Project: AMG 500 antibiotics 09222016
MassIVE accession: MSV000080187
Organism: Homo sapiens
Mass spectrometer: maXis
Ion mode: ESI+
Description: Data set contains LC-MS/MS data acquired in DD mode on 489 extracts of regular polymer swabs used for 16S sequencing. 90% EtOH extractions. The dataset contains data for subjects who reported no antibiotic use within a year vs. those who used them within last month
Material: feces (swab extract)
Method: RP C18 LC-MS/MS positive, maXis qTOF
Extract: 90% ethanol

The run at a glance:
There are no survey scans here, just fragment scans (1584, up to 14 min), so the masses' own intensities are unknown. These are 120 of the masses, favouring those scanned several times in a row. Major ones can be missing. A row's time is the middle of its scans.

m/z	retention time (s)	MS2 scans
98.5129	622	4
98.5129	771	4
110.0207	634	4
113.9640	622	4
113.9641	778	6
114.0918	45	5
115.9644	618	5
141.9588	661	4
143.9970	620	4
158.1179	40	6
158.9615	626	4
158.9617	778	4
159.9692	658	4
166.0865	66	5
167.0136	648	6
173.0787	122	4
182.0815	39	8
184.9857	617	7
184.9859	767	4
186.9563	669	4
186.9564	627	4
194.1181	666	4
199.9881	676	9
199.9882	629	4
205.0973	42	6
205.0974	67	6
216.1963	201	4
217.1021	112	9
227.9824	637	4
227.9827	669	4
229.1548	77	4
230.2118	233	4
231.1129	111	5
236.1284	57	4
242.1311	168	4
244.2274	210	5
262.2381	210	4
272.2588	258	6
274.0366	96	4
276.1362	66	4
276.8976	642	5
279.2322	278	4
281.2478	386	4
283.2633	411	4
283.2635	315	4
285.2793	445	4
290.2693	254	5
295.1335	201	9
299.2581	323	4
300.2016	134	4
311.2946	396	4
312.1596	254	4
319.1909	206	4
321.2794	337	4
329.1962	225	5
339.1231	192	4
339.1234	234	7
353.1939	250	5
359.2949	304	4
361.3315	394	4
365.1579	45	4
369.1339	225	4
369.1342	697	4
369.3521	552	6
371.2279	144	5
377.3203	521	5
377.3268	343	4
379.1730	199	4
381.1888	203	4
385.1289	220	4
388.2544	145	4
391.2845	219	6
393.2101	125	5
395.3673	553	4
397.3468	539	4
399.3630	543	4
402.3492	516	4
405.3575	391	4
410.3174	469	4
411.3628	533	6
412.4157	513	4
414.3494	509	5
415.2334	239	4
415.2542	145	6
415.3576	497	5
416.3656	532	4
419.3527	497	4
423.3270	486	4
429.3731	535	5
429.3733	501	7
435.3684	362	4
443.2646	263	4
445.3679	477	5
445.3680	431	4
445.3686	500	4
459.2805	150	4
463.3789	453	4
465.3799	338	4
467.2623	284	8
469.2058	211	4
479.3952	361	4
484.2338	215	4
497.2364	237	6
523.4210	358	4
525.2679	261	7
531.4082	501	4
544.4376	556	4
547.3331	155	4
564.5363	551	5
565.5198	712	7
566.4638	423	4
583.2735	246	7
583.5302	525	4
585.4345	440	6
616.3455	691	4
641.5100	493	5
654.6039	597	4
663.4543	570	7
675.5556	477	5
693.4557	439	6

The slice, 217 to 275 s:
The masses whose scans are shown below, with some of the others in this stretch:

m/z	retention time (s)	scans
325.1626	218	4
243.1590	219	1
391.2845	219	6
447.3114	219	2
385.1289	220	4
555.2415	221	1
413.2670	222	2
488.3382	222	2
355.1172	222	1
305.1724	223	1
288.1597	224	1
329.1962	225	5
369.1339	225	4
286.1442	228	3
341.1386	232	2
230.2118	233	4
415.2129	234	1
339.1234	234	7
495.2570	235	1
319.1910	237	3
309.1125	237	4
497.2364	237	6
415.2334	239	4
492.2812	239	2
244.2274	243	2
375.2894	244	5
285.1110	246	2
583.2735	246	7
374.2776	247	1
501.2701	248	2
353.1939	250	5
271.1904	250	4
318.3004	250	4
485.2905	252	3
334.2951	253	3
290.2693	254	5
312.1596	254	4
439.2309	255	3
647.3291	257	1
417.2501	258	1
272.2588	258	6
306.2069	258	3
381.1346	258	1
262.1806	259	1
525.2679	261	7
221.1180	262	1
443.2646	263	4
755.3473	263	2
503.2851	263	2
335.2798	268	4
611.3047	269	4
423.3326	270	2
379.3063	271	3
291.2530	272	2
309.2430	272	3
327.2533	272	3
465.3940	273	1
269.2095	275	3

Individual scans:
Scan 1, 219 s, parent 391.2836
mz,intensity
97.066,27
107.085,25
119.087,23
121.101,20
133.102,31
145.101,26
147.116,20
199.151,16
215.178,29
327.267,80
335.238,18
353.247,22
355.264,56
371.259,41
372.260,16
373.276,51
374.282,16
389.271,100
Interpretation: Likely formula C24H38O4 ([M+H]+, ion C24H39O4+).

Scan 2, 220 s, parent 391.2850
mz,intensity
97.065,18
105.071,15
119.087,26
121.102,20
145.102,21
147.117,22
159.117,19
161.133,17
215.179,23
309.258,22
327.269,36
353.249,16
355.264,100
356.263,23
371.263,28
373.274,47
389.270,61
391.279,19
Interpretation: The ion is C24H39O4+. (p = 1.00). Likely class: Steroids and steroid derivatives.
Peak assignments:
- 97.065 = C6H9O+
- 105.071 = C8H9+
- 119.087 = C9H11+
- 121.102 = C9H13+
- 145.102 = C11H13+
- 147.117 = C11H15+
- 159.117 = C12H15+
- 161.133 = C12H17+
- 309.258 = C23H33+
- 327.269 = C23H35O+ (CH2O2 + H2O lost)
- 355.264 = C24H35O2+ (2 H2O lost)
- 373.274 = C24H37O3+ (H2O lost)

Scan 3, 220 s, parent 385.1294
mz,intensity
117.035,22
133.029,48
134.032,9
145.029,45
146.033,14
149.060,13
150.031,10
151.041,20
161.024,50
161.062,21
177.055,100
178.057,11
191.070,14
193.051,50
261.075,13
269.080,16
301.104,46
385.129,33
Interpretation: Likely formula C21H20O7 ([M+H]+, ion C21H21O7+). (p = 0.97). Likely class: Diarylheptanoids.
Peak assignments:
- 133.029 = C8H5O2+
- 145.029 = C9H5O2+
- 149.060 = C9H9O2+
- 161.024 = C9H5O3+
- 177.055 = C10H9O3+
- 191.070 = C11H11O3+ (C10H10O4 lost)
- 261.075 = C14H13O5+ (C7H8O2 lost)
- 385.129 = C21H21O7+ (precursor)
Chance of each structure for C21H20O7 [M+H]+:
- COc1cc(C=CC(=O)CC(=O)C=Cc2cc(O)c(O)c(OC)c2)ccc1O 0.14
- other 0.86

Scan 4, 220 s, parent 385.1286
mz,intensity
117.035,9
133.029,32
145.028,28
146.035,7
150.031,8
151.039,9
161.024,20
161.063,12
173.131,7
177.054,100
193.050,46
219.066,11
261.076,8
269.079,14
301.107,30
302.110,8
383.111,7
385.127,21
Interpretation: Likely formula C21H20O7 ([M+H]+, ion C21H21O7+). (p = 0.95). Likely class: Diarylheptanoids.
Peak assignments:
- 133.029 = C8H5O2+
- 145.028 = C9H5O2+
- 151.039 = C8H7O3+
- 161.024 = C9H5O3+
- 177.054 = C10H9O3+
- 193.050 = C10H9O4+ (C11H12O3 lost)
- 219.066 = C12H11O4+ (C9H10O3 lost)
- 261.076 = C14H13O5+ (C7H8O2 lost)
- 301.107 = C17H17O5+ (C4H4O2 lost)
- 385.127 = C21H21O7+ (precursor)
Chance of each structure for C21H20O7 [M+H]+:
- COc1cc(C=CC(=O)CC(=O)C=Cc2cc(O)c(O)c(OC)c2)ccc1O 0.14
- other 0.86

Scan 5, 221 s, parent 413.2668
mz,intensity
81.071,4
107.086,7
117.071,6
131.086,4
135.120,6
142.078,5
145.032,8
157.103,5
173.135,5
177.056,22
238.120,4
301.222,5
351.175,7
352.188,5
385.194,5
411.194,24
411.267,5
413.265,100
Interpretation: Appears at about the same time as scan 1, and the two masses fit one molecule, C24H38O4, as [M+H]+ there and [M+Na]+ here. That would make the ion C24H38NaO4+.

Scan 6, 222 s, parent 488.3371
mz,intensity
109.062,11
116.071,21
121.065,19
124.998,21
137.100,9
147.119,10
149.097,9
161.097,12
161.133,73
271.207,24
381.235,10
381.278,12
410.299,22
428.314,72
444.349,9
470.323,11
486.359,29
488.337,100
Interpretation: The ion is C29H46NO5+.

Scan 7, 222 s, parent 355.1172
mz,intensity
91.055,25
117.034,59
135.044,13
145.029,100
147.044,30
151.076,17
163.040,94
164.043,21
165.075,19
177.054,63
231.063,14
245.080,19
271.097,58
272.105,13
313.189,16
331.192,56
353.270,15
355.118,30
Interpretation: [M+H]+ of C20H18O6; a weak lead is COc1cc(C=CC(=O)CC(=O)C=Cc2ccc(O)c(O)c2)ccc1O or something close to it. (p = 0.52).
Peak assignments:
- 91.055 = C7H7+
- 117.034 = C8H5O+
- 135.044 = C8H7O2+
- 145.029 = C9H5O2+
- 147.044 = C9H7O2+
- 151.076 = C9H11O2+
- 163.040 = C9H7O3+ (C11H12O3 lost)
- 177.054 = C10H9O3+ (C10H10O3 lost)
- 271.097 = C16H15O4+ (C4H4O2 lost)
- 272.105 = C16H16O4+•
- 355.118 = C20H19O6+ (precursor)
Chance of each structure for C20H18O6 [M+H]+:
- COc1cc(C=CC(=O)CC(=O)C=Cc2ccc(O)c(O)c2)ccc1O 0.34
- COc1ccc(C=CC(=O)CC(=O)C=Cc2cc(O)cc(O)c2)cc1O 0.05
- COc1ccc(C=CC(=O)CC(=O)C=Cc2cc(O)ccc2O)cc1O 0.05
- other 0.56

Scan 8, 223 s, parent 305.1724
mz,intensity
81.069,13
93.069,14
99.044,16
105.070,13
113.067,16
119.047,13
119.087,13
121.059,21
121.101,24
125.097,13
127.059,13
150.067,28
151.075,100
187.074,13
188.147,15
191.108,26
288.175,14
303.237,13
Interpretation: By mass alone: 125.097 C8H13O+, 121.101 C9H13+, 105.070 C8H9+.

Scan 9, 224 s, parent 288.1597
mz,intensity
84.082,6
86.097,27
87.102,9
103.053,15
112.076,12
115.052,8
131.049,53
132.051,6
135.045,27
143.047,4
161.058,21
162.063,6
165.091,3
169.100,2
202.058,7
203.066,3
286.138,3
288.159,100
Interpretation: [M+H]+ of C17H21NO3; best candidate, uncertain: Piperanine, O=C(C=CCCc1ccc2c(c1)OCO2)N1CCCCC1. This scan alone may not settle the call. (p = 0.52).
Peak assignments:
- 86.097 = C5H12N+
- 112.076 = C6H10NO+ (C11H12O2 lost)
- 131.049 = C9H7O+ (C8H15NO2 lost)
- 135.045 = C8H7O2+ (C9H15NO lost)
- 165.091 = C10H13O2+ (C7H9NO lost)
- 288.159 = C17H22NO3+ (precursor)
Chance of each structure for C17H21NO3 [M+H]+:
- Piperanine, O=C(C=CCCc1ccc2c(c1)OCO2)N1CCCCC1 0.52
- other 0.48

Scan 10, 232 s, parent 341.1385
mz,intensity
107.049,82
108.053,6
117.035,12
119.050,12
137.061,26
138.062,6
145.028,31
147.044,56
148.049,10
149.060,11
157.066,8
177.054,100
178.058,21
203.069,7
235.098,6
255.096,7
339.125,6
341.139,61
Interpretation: The ion is C20H21O5+. (p = 1.00). Likely class: Diarylheptanoids.
Peak assignments:
- 107.049 = C7H7O+
- 119.050 = C8H7O+
- 137.061 = C8H9O2+
- 145.028 = C9H5O2+ (C11H16O3 lost)
- 147.044 = C9H7O2+ (C11H14O3 lost)
- 149.060 = C9H9O2+ (C11H12O3 lost)
- 341.139 = C20H21O5+ (precursor)

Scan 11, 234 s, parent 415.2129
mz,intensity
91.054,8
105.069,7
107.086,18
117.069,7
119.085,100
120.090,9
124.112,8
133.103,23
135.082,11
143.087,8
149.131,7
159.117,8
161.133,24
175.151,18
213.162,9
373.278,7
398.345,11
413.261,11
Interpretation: Best ion formula, uncertain: C24H31O6+. (p = 0.80).
Peak assignments:
- 91.054 = C7H7+
- 105.069 = C8H9+
- 107.086 = C8H11+
- 117.069 = C9H9+
- 119.085 = C9H11+
- 159.117 = C12H15+
- 161.133 = C12H17+

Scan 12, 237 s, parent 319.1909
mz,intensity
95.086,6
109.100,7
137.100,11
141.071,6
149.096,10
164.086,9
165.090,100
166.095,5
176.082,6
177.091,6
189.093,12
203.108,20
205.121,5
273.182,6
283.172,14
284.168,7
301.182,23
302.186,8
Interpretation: The ion is C19H27O4+. This scan alone may not settle the call. (p = 0.96).
Peak assignments:
- 95.086 = C7H11+
- 141.071 = C11H9+ (C8H18O4 lost)
- 149.096 = C10H13O+ (C9H14O3 lost)
- 165.090 = C10H13O2+ (C9H14O2 lost)
- 177.091 = C11H13O2+ (C8H14O2 lost)

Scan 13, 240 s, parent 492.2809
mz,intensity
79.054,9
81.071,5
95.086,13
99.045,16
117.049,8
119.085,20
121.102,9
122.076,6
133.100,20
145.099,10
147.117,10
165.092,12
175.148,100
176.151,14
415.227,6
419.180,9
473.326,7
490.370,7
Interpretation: Best ion formula, uncertain: C23H42NO10+. (p = 0.87).
Peak assignments:
- 79.054 = C6H7+
- 95.086 = C7H11+
- 99.045 = C5H7O2+
- 119.085 = C9H11+
- 121.102 = C9H13+
- 147.117 = C11H15+
- 165.092 = C10H13O2+
- 175.148 = C13H19+

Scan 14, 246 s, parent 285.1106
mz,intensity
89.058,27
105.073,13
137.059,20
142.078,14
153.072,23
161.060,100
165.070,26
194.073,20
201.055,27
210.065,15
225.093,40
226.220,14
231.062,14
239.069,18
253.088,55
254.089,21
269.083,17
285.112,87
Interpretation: Losses from the precursor: C2H6O to 239.069.

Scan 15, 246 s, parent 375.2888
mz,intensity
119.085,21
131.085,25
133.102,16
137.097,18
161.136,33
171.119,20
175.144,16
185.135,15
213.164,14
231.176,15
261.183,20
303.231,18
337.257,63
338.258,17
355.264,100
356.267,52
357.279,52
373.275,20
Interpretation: Best ion formula, uncertain: C24H39O3+.

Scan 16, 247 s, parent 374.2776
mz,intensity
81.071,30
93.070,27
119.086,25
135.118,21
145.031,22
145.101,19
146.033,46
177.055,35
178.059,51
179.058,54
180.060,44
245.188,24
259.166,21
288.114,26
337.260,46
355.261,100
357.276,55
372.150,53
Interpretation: Best ion formula, uncertain: C24H37O3+. The selected precursor is its M+1 isotope peak.

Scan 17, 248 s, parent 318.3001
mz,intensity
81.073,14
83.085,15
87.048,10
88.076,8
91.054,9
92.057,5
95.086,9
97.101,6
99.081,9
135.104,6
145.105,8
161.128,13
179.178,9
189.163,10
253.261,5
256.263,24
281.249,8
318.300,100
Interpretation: Best ion formula, uncertain: C18H40NO3+.

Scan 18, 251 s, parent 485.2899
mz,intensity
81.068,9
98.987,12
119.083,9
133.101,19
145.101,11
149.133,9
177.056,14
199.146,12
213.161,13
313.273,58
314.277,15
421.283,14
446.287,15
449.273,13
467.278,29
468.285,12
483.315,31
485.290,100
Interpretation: Best ion formula, uncertain: C29H41O6+.

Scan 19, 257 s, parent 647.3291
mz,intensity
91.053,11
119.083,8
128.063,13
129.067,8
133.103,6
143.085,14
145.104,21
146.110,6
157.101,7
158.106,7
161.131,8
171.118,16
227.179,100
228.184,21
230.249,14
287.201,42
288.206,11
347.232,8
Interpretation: Best ion formula, uncertain: C31H51O14+. This ion alone may not settle the call.

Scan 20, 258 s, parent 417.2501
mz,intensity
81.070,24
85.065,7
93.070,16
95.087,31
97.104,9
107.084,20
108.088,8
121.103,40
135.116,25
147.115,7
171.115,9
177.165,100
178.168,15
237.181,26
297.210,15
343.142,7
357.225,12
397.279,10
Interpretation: Best ion formula, uncertain: C21H37O8+. This scan alone may not settle the call. (p = 0.70).
Peak assignments:
- 81.070 = C6H9+
- 85.065 = C5H9O+
- 93.070 = C7H9+
- 95.087 = C7H11+
- 177.165 = C13H21+

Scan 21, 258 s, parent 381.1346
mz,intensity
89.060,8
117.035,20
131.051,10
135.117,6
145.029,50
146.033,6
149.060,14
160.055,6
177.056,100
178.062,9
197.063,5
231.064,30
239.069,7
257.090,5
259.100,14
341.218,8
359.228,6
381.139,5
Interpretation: By mass alone: 135.117 C10H15+, 89.060 C4H9O2+.

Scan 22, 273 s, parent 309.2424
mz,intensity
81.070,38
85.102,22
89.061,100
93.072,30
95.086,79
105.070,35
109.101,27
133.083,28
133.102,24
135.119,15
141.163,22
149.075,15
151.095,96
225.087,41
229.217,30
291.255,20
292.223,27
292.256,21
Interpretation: Best ion formula, uncertain: C19H33O3+. Some main peaks are unassigned, so the spectrum may be mixed.

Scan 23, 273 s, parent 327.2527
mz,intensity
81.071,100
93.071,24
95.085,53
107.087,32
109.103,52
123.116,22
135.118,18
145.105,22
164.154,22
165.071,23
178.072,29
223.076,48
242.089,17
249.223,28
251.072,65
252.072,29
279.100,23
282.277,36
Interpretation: The ion is C19H35O4+. This scan alone may not settle the call. Some main peaks are unassigned, so the spectrum may be mixed.

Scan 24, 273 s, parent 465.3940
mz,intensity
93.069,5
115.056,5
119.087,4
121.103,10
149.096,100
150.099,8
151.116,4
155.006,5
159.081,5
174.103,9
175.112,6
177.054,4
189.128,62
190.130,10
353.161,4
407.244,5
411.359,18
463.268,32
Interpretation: Likely formula C29H52O4 ([M+H]+, ion C29H53O4+). This scan alone may not settle the call. (p = 0.72).
Peak assignments:
- 93.069 = C7H9+
- 119.087 = C9H11+
- 149.096 = C10H13O+
- 159.081 = C11H11O+
- 175.112 = C12H15O+
- 189.128 = C13H17O+

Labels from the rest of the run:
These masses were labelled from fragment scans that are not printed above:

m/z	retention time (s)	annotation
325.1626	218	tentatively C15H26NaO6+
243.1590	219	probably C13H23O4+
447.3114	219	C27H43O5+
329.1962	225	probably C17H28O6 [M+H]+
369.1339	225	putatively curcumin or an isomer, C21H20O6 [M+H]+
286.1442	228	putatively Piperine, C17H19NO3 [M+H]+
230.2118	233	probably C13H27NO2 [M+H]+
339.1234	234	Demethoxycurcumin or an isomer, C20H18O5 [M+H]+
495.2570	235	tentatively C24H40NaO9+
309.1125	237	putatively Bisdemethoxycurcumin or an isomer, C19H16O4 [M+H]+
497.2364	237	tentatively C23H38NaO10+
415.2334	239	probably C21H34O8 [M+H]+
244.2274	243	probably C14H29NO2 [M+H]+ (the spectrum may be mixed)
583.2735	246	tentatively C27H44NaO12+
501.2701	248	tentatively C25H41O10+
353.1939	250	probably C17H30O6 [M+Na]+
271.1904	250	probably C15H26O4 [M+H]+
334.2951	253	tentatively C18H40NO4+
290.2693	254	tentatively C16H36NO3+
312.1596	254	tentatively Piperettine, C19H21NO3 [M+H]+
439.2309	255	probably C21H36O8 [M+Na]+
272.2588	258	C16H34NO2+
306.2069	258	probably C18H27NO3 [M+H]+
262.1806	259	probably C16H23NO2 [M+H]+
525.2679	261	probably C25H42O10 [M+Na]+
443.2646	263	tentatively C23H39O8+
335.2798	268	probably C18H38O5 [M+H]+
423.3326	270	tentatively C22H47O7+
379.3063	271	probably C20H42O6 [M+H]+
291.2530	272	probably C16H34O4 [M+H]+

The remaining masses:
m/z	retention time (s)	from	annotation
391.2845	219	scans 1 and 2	probably C24H38O4 [M+H]+
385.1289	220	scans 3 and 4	probably C21H20O7 [M+H]+
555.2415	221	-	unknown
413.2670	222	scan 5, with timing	probably [M+Na]+ of the molecule that gives 391.2845 (C24H38O4)
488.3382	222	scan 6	probably C29H46NO5+
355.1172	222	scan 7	tentatively COc1cc(C=CC(=O)CC(=O)C=Cc2ccc(O)c(O)c2)ccc1O or an isomer, C20H18O6 [M+H]+
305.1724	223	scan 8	unknown
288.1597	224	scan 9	tentatively Piperanine, C17H21NO3 [M+H]+
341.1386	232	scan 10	C20H21O5+
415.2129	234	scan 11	tentatively C24H31O6+
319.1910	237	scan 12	probably C19H27O4+
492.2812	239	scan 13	tentatively C23H42NO10+
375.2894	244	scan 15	tentatively C24H39O3+
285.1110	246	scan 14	unknown
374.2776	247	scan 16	perhaps an isotope peak of C24H37O3+
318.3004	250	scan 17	tentatively C18H40NO3+
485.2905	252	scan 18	tentatively C29H41O6+
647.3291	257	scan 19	tentatively C31H51O14+
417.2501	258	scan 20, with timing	probably [M+H]+ of the molecule that gives 439.2309 (C21H36O8)
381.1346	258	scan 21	unknown
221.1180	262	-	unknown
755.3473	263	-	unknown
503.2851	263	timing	probably [M+H]+ of the molecule that gives 525.2679 (C25H42O10)
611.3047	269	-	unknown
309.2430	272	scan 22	tentatively C19H33O3+ (the spectrum may be mixed)
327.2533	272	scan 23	probably C19H35O4+ (the spectrum may be mixed)
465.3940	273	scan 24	probably C29H52O4 [M+H]+
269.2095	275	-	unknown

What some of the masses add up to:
- At 219 s, 2 masses probably come from one molecule, C24H38O4: 391.2845 [M+H]+ and 413.2670 [M+Na]+.
- At 255 s, 2 masses probably come from one molecule, C21H36O8: 439.2309 [M+Na]+ and 417.2501 [M+H]+.
- At 261 s, 2 masses probably come from one molecule, C25H42O10: 525.2679 [M+Na]+ and 503.2851 [M+H]+.